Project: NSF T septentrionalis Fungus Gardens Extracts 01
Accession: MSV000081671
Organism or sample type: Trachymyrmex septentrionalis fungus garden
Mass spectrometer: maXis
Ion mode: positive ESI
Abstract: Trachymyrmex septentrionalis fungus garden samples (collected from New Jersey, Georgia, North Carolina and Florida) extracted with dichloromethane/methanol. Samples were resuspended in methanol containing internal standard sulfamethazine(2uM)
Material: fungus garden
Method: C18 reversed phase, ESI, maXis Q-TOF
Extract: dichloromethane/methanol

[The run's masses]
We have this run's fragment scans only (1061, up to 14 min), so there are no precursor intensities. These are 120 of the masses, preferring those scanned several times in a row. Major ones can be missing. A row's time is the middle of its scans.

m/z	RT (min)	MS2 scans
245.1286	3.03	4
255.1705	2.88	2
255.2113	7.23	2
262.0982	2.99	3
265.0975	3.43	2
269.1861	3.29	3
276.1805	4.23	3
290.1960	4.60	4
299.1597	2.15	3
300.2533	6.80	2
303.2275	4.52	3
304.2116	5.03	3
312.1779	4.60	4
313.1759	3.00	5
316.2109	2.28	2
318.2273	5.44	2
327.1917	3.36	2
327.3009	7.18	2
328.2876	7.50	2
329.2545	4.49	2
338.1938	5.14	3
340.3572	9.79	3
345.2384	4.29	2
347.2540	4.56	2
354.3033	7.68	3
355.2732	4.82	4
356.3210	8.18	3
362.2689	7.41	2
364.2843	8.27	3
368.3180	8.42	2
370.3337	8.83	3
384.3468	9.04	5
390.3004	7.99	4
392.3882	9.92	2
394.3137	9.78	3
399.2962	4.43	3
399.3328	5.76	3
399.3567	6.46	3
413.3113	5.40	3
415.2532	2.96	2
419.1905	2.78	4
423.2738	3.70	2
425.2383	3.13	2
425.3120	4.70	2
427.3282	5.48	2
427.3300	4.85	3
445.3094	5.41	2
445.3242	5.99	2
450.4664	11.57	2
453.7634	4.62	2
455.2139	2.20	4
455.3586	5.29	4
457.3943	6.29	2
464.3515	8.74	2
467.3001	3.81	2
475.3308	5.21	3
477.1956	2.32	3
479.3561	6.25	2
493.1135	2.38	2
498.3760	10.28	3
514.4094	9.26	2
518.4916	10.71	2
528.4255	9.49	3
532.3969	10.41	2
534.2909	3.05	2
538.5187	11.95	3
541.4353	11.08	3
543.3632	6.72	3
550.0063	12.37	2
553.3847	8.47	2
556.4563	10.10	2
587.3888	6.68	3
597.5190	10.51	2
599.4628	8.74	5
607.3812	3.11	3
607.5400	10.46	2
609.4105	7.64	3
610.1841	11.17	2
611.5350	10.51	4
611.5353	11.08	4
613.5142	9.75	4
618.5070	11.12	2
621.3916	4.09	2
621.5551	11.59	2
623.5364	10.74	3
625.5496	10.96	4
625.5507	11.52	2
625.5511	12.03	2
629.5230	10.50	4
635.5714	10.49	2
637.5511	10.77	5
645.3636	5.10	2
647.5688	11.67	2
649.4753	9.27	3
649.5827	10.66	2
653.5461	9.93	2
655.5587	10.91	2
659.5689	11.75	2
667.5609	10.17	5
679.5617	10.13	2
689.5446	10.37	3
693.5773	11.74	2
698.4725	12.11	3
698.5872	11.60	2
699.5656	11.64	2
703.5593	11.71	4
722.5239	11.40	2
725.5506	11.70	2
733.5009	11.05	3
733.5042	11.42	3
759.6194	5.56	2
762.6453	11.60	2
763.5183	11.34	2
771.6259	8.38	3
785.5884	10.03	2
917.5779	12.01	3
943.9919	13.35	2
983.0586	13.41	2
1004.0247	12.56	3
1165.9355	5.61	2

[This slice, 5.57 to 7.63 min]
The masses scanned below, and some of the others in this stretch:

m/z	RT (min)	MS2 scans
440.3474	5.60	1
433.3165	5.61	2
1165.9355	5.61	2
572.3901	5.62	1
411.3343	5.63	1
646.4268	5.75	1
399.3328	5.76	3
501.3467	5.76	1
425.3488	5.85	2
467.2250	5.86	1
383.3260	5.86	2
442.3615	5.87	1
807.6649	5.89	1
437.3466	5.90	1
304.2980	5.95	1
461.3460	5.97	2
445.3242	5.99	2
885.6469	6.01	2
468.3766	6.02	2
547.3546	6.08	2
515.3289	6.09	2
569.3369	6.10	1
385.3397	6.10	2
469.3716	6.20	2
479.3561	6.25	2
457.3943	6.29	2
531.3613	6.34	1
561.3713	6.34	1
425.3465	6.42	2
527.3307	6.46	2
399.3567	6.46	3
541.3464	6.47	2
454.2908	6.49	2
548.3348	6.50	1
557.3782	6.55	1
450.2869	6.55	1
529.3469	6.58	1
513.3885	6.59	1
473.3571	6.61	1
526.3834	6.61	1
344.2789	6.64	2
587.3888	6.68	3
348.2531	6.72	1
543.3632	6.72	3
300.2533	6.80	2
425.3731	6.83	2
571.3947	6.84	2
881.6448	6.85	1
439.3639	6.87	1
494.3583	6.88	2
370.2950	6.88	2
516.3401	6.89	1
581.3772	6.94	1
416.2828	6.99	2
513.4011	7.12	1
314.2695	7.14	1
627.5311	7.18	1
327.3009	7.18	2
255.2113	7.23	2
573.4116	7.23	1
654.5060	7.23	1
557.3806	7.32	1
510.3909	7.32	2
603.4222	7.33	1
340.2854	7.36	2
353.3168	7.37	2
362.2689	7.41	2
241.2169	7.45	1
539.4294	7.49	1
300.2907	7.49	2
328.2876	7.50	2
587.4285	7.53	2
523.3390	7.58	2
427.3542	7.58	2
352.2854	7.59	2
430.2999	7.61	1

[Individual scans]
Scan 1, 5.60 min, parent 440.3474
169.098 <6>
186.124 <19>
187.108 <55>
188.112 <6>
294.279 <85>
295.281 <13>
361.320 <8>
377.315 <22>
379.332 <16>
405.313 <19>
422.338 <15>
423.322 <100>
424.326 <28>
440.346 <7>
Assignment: Likely formula C24H45N3O4 ([M+H]+, ion C24H46N3O4+). Confidence 0.93. Class: Carboxylic acids and derivatives.
Peak formulas, by exact mass:
186.124 C8H16N3O2+
187.108 C8H15N2O3+
294.279 C19H36NO+ loss of C5H10N2O3
361.320 C23H41N2O+ loss of CH5NO3
377.315 C23H41N2O2+ loss of CH5NO2
379.332 C23H43N2O2+ loss of CH3NO2
405.313 C24H41N2O3+ loss of H2O + NH3
422.338 C24H44N3O3+ loss of H2O
423.322 C24H43N2O4+ loss of NH3
440.346 precursor

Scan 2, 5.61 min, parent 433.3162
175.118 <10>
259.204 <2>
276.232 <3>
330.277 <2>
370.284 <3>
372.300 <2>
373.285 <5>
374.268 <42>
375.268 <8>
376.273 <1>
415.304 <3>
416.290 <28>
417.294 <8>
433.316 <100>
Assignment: Best ion formula, uncertain: C24H41N4O3+. Confidence 0.69.
Peak formulas, by exact mass:
175.118 C6H15N4O2+
276.232 C18H30NO+ loss of C6H11N3O2
370.284 C23H36N3O+ loss of CH5NO2
372.300 C23H38N3O+ loss of CH3NO2
373.285 C23H37N2O2+ loss of CH4N2O
374.268 C23H36NO3+ loss of CH5N3
416.290 C24H38N3O3+ loss of NH3
433.316 precursor

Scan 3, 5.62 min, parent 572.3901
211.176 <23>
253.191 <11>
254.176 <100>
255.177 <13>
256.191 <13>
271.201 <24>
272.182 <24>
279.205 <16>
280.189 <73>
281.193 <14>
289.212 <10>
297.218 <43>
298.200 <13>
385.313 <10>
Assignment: Best ion formula, uncertain: C29H54N3O8+. Confidence 0.54.
Peak formulas, by exact mass:
253.191 C14H25N2O2+
254.176 C14H24NO3+
256.191 C14H26NO3+
271.201 C14H27N2O3+
289.212 C14H29N2O4+
297.218 C16H29N2O3+
298.200 C16H28NO4+

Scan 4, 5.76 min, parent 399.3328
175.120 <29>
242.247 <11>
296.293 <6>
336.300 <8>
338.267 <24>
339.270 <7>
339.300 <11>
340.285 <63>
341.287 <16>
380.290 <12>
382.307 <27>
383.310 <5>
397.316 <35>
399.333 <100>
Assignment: Likely formula C21H42N4O3 ([M+H]+, ion C21H43N4O3+). Confidence 0.95. Class: Carboxylic acids and derivatives.
Peak formulas, by exact mass:
242.247 C15H32NO+ loss of C6H11N3O2
336.300 C20H38N3O+ loss of CH5NO2
339.300 C20H39N2O2+ loss of CH4N2O
340.285 C20H38NO3+ loss of CH5N3
382.307 C21H40N3O3+ loss of NH3
399.333 precursor

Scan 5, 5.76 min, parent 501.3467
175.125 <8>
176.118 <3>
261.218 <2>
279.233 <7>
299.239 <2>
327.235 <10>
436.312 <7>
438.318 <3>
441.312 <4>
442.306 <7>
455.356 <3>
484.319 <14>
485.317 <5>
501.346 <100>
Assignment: Neutral losses: NH3 to 484.319. Tentative formulas, best first: C25H49N4O4S+ 0.31.

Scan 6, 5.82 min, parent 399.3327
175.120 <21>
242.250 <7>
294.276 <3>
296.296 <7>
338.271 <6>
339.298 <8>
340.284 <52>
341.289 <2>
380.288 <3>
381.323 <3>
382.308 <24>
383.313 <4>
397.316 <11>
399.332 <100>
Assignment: Likely formula C21H42N4O3 ([M+H]+, ion C21H43N4O3+). Confidence 0.97. Class: Carboxylic acids and derivatives.
Peak formulas, by exact mass:
340.284 C20H38NO3+ loss of CH5N3
381.323 C21H41N4O2+ loss of H2O
382.308 C21H40N3O3+ loss of NH3
399.332 precursor

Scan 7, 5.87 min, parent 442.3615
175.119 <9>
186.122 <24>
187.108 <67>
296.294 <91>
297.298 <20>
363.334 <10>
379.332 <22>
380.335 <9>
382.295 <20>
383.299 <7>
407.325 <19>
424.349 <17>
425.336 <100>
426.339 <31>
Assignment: Neutral losses: NH3 to 425.336, H2O + NH3 to 407.325. Tentative formulas, best first: C24H48N3O4+ 0.83. The first would be C24H47N3O4 as [M+H]+. If C24H48N3O4+: assigned product ions: 425.336 C24H45N2O4+, 407.325 C24H43N2O3+, 382.295 C22H40NO4+, 379.332 C23H43N2O2+, 296.294 C19H38NO+, 187.108 C8H15N2O3+.

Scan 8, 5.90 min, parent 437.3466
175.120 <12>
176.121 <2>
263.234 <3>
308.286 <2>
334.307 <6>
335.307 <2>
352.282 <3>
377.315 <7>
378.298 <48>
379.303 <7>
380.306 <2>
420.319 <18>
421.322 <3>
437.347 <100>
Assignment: Neutral losses: NH3 to 420.319. Tentative formulas, best first: C22H46N4NaO3+ 0.12.

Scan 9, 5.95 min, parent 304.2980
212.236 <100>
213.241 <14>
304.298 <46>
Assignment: [M]+ of C21H38N: Benzododecinium, CCCCCCCCCCCC[N+](C)(C)Cc1ccccc1, or an isomer much like it. Confidence 0.95. Class: Benzene and substituted derivatives.
Peak formulas, by exact mass:
212.236 C14H30N+ loss of C7H8
304.298 precursor

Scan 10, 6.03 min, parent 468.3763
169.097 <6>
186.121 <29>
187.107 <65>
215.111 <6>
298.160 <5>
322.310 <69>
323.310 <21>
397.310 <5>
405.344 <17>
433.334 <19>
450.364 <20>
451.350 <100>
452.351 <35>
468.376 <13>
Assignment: Neutral losses: NH3 to 451.350. Tentative formulas, best first: C24H51N3NaO4+ 0.15.

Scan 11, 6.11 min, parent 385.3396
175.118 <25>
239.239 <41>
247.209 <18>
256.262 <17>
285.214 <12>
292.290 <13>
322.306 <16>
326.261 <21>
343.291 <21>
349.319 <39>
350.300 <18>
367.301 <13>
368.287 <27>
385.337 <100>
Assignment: Neutral losses: 2 H2O to 349.319, C3H6 to 343.291.

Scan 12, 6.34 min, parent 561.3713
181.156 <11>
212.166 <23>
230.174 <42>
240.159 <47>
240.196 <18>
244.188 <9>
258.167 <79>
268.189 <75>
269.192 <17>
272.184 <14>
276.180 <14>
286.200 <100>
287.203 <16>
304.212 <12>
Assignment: Best ion formula, uncertain: C28H53N2O9+. This scan alone may not settle the call. Confidence 0.72.
Peak formulas, by exact mass:
240.159 C13H22NO3+
240.196 C14H26NO2+
268.189 C15H26NO3+
272.184 C14H26NO4+
276.180 C13H26NO5+
286.200 C15H28NO4+
304.212 C15H30NO5+

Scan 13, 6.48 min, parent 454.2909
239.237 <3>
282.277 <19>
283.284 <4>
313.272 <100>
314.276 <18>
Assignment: Fragments are those of a lysophosphatidylethanolamine. Mass fits LPE 16:0, C21H44NO7P, as [M+H]+.
Peak formulas, by exact mass:
313.272 C19H37O3+ loss of C2H8NO4P

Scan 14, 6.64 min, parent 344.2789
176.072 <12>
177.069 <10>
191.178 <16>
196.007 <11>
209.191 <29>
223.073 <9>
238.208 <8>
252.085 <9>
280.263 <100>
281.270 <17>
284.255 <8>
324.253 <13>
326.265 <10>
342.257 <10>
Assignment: Ion formula C19H38NO4+; adduct and structure open. Confidence 0.99.
Peak formulas, by exact mass:
280.263 C18H34NO+ loss of CH2O2 + H2O

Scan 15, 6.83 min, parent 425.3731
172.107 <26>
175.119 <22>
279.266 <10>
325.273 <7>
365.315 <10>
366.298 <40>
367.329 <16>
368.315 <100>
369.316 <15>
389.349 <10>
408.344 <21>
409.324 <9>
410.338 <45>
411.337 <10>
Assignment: Neutral losses: C3H9N to 366.298.

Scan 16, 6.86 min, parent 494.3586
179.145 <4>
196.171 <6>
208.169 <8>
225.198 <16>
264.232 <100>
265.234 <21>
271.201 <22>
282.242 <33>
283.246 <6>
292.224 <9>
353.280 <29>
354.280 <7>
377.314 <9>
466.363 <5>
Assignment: Likely formula C27H47N3O5 ([M+H]+, ion C27H48N3O5+). Confidence 0.98. Class: Peptidomimetics.
Peak formulas, by exact mass:
208.169 C13H22NO+
264.232 C17H30NO+
271.201 C14H27N2O3+
282.242 C17H32NO2+
292.224 C13H30N3O4+
353.280 C20H37N2O3+ loss of C7H11NO2
354.280 C24H36NO+
377.314 C23H41N2O2+ loss of C4H7NO3
466.363 C26H48N3O4+ loss of CO

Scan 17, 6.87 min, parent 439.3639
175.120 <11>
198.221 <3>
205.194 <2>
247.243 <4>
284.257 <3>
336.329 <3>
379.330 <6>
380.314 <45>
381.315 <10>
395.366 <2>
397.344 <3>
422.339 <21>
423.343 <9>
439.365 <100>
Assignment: Tentatively the lipid FA 18:1 amide of arginine (C24H46N4O3, [M+H]+). Confidence 0.61.
Peak formulas, by exact mass:
198.221 C13H28N+
247.243 C18H31+ loss of C6H16N4O3
284.257 C17H34NO2+ loss of C7H13N3O
422.339 C24H44N3O3+ loss of NH3
439.365 precursor

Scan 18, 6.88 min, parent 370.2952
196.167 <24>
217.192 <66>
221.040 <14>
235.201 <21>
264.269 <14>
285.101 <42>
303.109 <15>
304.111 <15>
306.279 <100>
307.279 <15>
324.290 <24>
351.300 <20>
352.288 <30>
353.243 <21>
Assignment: Ion formula C21H40NO4+; adduct and structure open. Much of the strong signal is not assigned to this ion.

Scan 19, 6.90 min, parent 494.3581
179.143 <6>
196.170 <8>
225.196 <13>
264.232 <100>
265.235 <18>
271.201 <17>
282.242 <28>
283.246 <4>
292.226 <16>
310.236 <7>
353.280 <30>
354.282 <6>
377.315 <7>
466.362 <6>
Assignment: Likely formula C27H47N3O5 ([M+H]+, ion C27H48N3O5+). Confidence 0.98. Class: Peptidomimetics.
Peak formulas, by exact mass:
179.143 C12H19O+
196.170 C12H22NO+
225.196 C13H25N2O+
264.232 C17H30NO+
271.201 C14H27N2O3+
282.242 C17H32NO2+
292.226 C18H30NO2+
310.236 C18H32NO3+ loss of C9H16N2O2
353.280 C20H37N2O3+ loss of C7H11NO2
377.315 C23H41N2O2+ loss of C4H7NO3
466.362 C26H48N3O4+ loss of CO

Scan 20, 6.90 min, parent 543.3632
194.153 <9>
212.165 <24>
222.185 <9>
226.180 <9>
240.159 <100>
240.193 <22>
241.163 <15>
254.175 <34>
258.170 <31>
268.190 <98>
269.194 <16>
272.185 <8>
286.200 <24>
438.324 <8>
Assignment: Ion formula C28H51N2O8+; adduct and structure open. Confidence 1.00.
Peak formulas, by exact mass:
194.153 C12H20NO+
212.165 C12H22NO2+
222.185 C14H24NO+
226.180 C13H24NO2+
240.159 C13H22NO3+
254.175 C14H24NO3+
258.170 C13H24NO4+
268.190 C15H26NO3+
272.185 C14H26NO4+
286.200 C15H28NO4+

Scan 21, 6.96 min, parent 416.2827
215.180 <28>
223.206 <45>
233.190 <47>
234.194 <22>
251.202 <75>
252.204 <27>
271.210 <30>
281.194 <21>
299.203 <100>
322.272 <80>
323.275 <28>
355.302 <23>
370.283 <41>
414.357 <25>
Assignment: Best ion formula, uncertain: C22H42NO4S+. Another ion of the same compound would help confirm this.

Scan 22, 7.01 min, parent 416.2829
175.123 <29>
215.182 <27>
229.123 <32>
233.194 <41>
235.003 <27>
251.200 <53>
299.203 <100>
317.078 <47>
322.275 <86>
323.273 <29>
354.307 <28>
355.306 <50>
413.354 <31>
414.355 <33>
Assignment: Best ion formula, uncertain: C22H42NO4S+. Another ion of the same compound would help confirm this.

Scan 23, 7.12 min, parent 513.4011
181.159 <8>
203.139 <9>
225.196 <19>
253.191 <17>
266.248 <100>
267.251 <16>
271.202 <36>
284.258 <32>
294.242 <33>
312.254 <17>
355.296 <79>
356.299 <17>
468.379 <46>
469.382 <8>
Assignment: Best ion formula, uncertain: C27H53N4O5+. Confidence 0.63.
Peak formulas, by exact mass:
181.159 C12H21O+
203.139 C9H19N2O3+
225.196 C13H25N2O+
253.191 C14H25N2O2+
266.248 C17H32NO+
271.202 C14H27N2O3+
284.258 C17H34NO2+
294.242 C18H32NO2+
312.254 C18H34NO3+
355.296 C20H39N2O3+ loss of C7H14N2O2
468.379 C26H50N3O4+ loss of CH3NO

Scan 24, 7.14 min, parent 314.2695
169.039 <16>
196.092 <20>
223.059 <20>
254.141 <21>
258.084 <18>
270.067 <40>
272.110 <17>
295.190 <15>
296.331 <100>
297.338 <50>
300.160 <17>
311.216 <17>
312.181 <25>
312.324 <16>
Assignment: Best ion formula, uncertain: C18H36NO3+. Much of the strong signal is not assigned to this ion.

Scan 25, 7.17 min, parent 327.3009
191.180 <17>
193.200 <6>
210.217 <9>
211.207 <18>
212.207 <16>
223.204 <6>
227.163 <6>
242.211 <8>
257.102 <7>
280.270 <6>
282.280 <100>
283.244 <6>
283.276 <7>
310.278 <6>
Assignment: Ion formula C19H39N2O2+; adduct and structure open. Confidence 0.96.
Peak formulas, by exact mass:
223.204 C15H27O+ loss of C4H12N2O
242.211 C14H28NO2+ loss of C5H11N
282.280 C18H36NO+ loss of CH3NO

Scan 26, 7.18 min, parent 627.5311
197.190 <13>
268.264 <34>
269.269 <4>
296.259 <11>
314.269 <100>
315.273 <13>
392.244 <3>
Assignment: Best ion formula, uncertain: C36H71N2O6+. Confidence 0.55.
Peak formulas, by exact mass:
197.190 C13H25O+
268.264 C17H34NO+
296.259 C18H34NO2+
314.269 C18H36NO3+

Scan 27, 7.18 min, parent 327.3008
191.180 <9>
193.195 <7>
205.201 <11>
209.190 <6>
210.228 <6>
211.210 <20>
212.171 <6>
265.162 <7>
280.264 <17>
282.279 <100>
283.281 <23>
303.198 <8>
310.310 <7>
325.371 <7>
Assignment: Ion formula C19H39N2O2+; adduct and structure open. Confidence 0.98.
Peak formulas, by exact mass:
193.195 C14H25+ loss of C5H14N2O2
209.190 C14H25O+ loss of C5H14N2O
280.264 C18H34NO+ loss of CH5NO
282.279 C18H36NO+ loss of CH3NO

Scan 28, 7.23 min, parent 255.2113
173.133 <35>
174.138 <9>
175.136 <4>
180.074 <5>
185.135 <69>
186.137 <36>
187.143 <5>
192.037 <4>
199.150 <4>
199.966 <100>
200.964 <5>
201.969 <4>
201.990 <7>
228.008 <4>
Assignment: Best ion formula, uncertain: C19H27+. Possibly formed in the source. Much of the strong signal is not assigned to this ion.

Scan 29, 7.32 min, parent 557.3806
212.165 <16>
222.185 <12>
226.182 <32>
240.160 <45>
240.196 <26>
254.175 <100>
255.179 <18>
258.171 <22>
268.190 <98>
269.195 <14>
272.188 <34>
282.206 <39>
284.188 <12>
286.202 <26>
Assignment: Likely formula C29H52N2O8 ([M+H]+, ion C29H53N2O8+). Confidence 0.98.
Peak formulas, by exact mass:
222.185 C14H24NO+
240.160 C13H22NO3+
240.196 C14H26NO2+
254.175 C14H24NO3+
268.190 C15H26NO3+
272.188 C17H24N2O+•
282.206 C16H28NO3+
284.188 C18H24N2O+•
286.202 C15H28NO4+

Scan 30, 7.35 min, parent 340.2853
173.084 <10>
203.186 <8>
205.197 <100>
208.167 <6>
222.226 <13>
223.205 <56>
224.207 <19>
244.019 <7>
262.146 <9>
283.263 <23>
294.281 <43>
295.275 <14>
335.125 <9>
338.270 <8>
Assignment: Best ion formula, uncertain: C20H38NO3+. Much of the strong signal is not assigned to this ion.

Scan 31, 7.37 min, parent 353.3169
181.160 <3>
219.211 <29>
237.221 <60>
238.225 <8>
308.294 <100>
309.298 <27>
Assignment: Tentative formulas, best first: C21H41N2O2+ 0.75. The first would be C21H40N2O2 as [M+H]+. If C21H41N2O2+: peaks explained: 308.294 C20H38NO+, 237.221 C16H29O+, 219.211 C16H27+.

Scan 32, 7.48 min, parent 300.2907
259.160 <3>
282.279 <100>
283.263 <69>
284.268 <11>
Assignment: Likely formula C18H37NO2 ([M+H]+, ion C18H38NO2+). This scan alone may not settle the call. Confidence 0.73.
Candidates for C18H37NO2 [M+H]+, with the chance of each:
Palmitoylethanolamide, CCCCCCCCCCCCCCCC(=O)NCCO 21%
other 79%
Peak formulas, by exact mass:
282.279 C18H36NO+ loss of H2O
283.263 C18H35O2+ loss of NH3

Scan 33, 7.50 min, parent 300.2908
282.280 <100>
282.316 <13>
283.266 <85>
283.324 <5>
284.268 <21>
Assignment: Ion formula C18H38NO2+; adduct and structure open. This scan alone may not settle the call.

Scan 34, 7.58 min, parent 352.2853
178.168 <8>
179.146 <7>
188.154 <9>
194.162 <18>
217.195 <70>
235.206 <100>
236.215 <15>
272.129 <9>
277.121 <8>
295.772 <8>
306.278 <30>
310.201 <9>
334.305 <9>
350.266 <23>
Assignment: Best ion formula, uncertain: C21H38NO3+. Confidence 0.87.
Candidates for C21H37NO3 [M+H]+, with the chance of each:
CCCCNC(=O)OCC12COC(CCCC)C(C(C)=CC1C)C2C 19%
other 81%
Peak formulas, by exact mass:
217.195 C16H25+ loss of C5H13NO3
235.206 C16H27O+ loss of C5H11NO2
306.278 C20H36NO+ loss of CH2O2

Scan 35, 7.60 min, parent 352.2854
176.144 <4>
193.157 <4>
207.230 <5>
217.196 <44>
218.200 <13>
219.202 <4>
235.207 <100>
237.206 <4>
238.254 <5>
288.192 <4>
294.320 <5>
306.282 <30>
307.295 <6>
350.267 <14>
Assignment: Ion formula C21H38NO3+; adduct and structure open. This scan alone may not settle the call.

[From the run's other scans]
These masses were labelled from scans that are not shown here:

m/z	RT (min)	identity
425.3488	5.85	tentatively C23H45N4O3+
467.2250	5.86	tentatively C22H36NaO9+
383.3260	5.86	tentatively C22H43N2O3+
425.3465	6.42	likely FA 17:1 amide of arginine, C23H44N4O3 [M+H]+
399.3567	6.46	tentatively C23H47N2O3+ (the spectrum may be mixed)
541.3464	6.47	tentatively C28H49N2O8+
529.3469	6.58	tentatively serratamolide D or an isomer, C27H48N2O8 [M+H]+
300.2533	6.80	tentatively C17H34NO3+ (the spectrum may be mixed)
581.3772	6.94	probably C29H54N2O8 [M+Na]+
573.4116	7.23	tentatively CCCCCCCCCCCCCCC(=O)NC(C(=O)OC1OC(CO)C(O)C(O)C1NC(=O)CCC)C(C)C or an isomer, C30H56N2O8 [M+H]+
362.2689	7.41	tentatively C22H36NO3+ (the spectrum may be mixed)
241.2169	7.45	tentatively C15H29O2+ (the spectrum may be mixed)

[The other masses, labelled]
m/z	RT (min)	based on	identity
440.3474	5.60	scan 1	probably C24H45N3O4 [M+H]+
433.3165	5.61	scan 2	tentatively C24H41N4O3+
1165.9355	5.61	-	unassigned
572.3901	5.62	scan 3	tentatively C29H54N3O8+
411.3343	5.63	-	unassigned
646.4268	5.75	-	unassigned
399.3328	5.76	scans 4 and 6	probably C21H42N4O3 [M+H]+
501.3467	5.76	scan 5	unassigned
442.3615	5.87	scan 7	unassigned
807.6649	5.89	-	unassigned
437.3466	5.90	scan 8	unassigned
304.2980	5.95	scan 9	Benzododecinium or an isomer, C21H38N [M]+, usually a lab contaminant
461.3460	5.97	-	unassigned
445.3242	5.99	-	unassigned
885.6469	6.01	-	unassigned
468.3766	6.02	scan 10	unassigned
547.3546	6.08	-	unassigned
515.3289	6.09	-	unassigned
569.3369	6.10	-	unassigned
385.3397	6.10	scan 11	unassigned
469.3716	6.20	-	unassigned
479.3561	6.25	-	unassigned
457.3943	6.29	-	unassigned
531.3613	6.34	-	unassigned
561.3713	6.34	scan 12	tentatively C28H53N2O9+
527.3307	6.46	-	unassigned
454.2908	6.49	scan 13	LPE 16:0, C21H44NO7P [M+H]+
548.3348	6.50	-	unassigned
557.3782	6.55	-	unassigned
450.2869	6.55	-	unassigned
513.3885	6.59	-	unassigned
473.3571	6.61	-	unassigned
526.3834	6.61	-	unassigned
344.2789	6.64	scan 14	C19H38NO4+
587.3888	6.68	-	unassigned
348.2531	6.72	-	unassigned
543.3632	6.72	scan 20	C28H51N2O8+
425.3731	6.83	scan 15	unassigned
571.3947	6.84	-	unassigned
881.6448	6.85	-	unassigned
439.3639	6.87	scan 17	tentatively FA 18:1 amide of arginine, C24H46N4O3 [M+H]+
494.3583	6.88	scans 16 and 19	probably C27H47N3O5 [M+H]+
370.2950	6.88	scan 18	probably C21H40NO4+ (the spectrum may be mixed)
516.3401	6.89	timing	probably [M+Na]+ of the molecule that gives 494.3583 (C27H47N3O5)
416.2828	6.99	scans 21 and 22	tentatively C22H42NO4S+
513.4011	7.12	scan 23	tentatively C27H53N4O5+
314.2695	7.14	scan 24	tentatively C18H36NO3+ (the spectrum may be mixed)
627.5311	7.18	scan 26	tentatively C36H71N2O6+
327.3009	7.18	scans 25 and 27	C19H39N2O2+
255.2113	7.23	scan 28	tentatively C19H27+ (the spectrum may be mixed)
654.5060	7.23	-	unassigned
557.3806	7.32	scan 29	probably C29H52N2O8 [M+H]+
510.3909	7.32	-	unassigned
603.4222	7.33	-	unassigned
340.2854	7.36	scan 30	tentatively C20H38NO3+ (the spectrum may be mixed)
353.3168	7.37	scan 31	unassigned
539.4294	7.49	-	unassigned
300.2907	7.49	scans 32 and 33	probably C18H37NO2 [M+H]+
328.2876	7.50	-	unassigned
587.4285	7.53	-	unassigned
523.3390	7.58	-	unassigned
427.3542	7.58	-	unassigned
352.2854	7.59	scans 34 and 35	tentatively C21H38NO3+
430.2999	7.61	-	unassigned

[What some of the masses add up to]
- At 6.88 min, 2 masses probably come from one molecule, C27H47N3O5: 494.3583 [M+H]+ and 516.3401 [M+Na]+.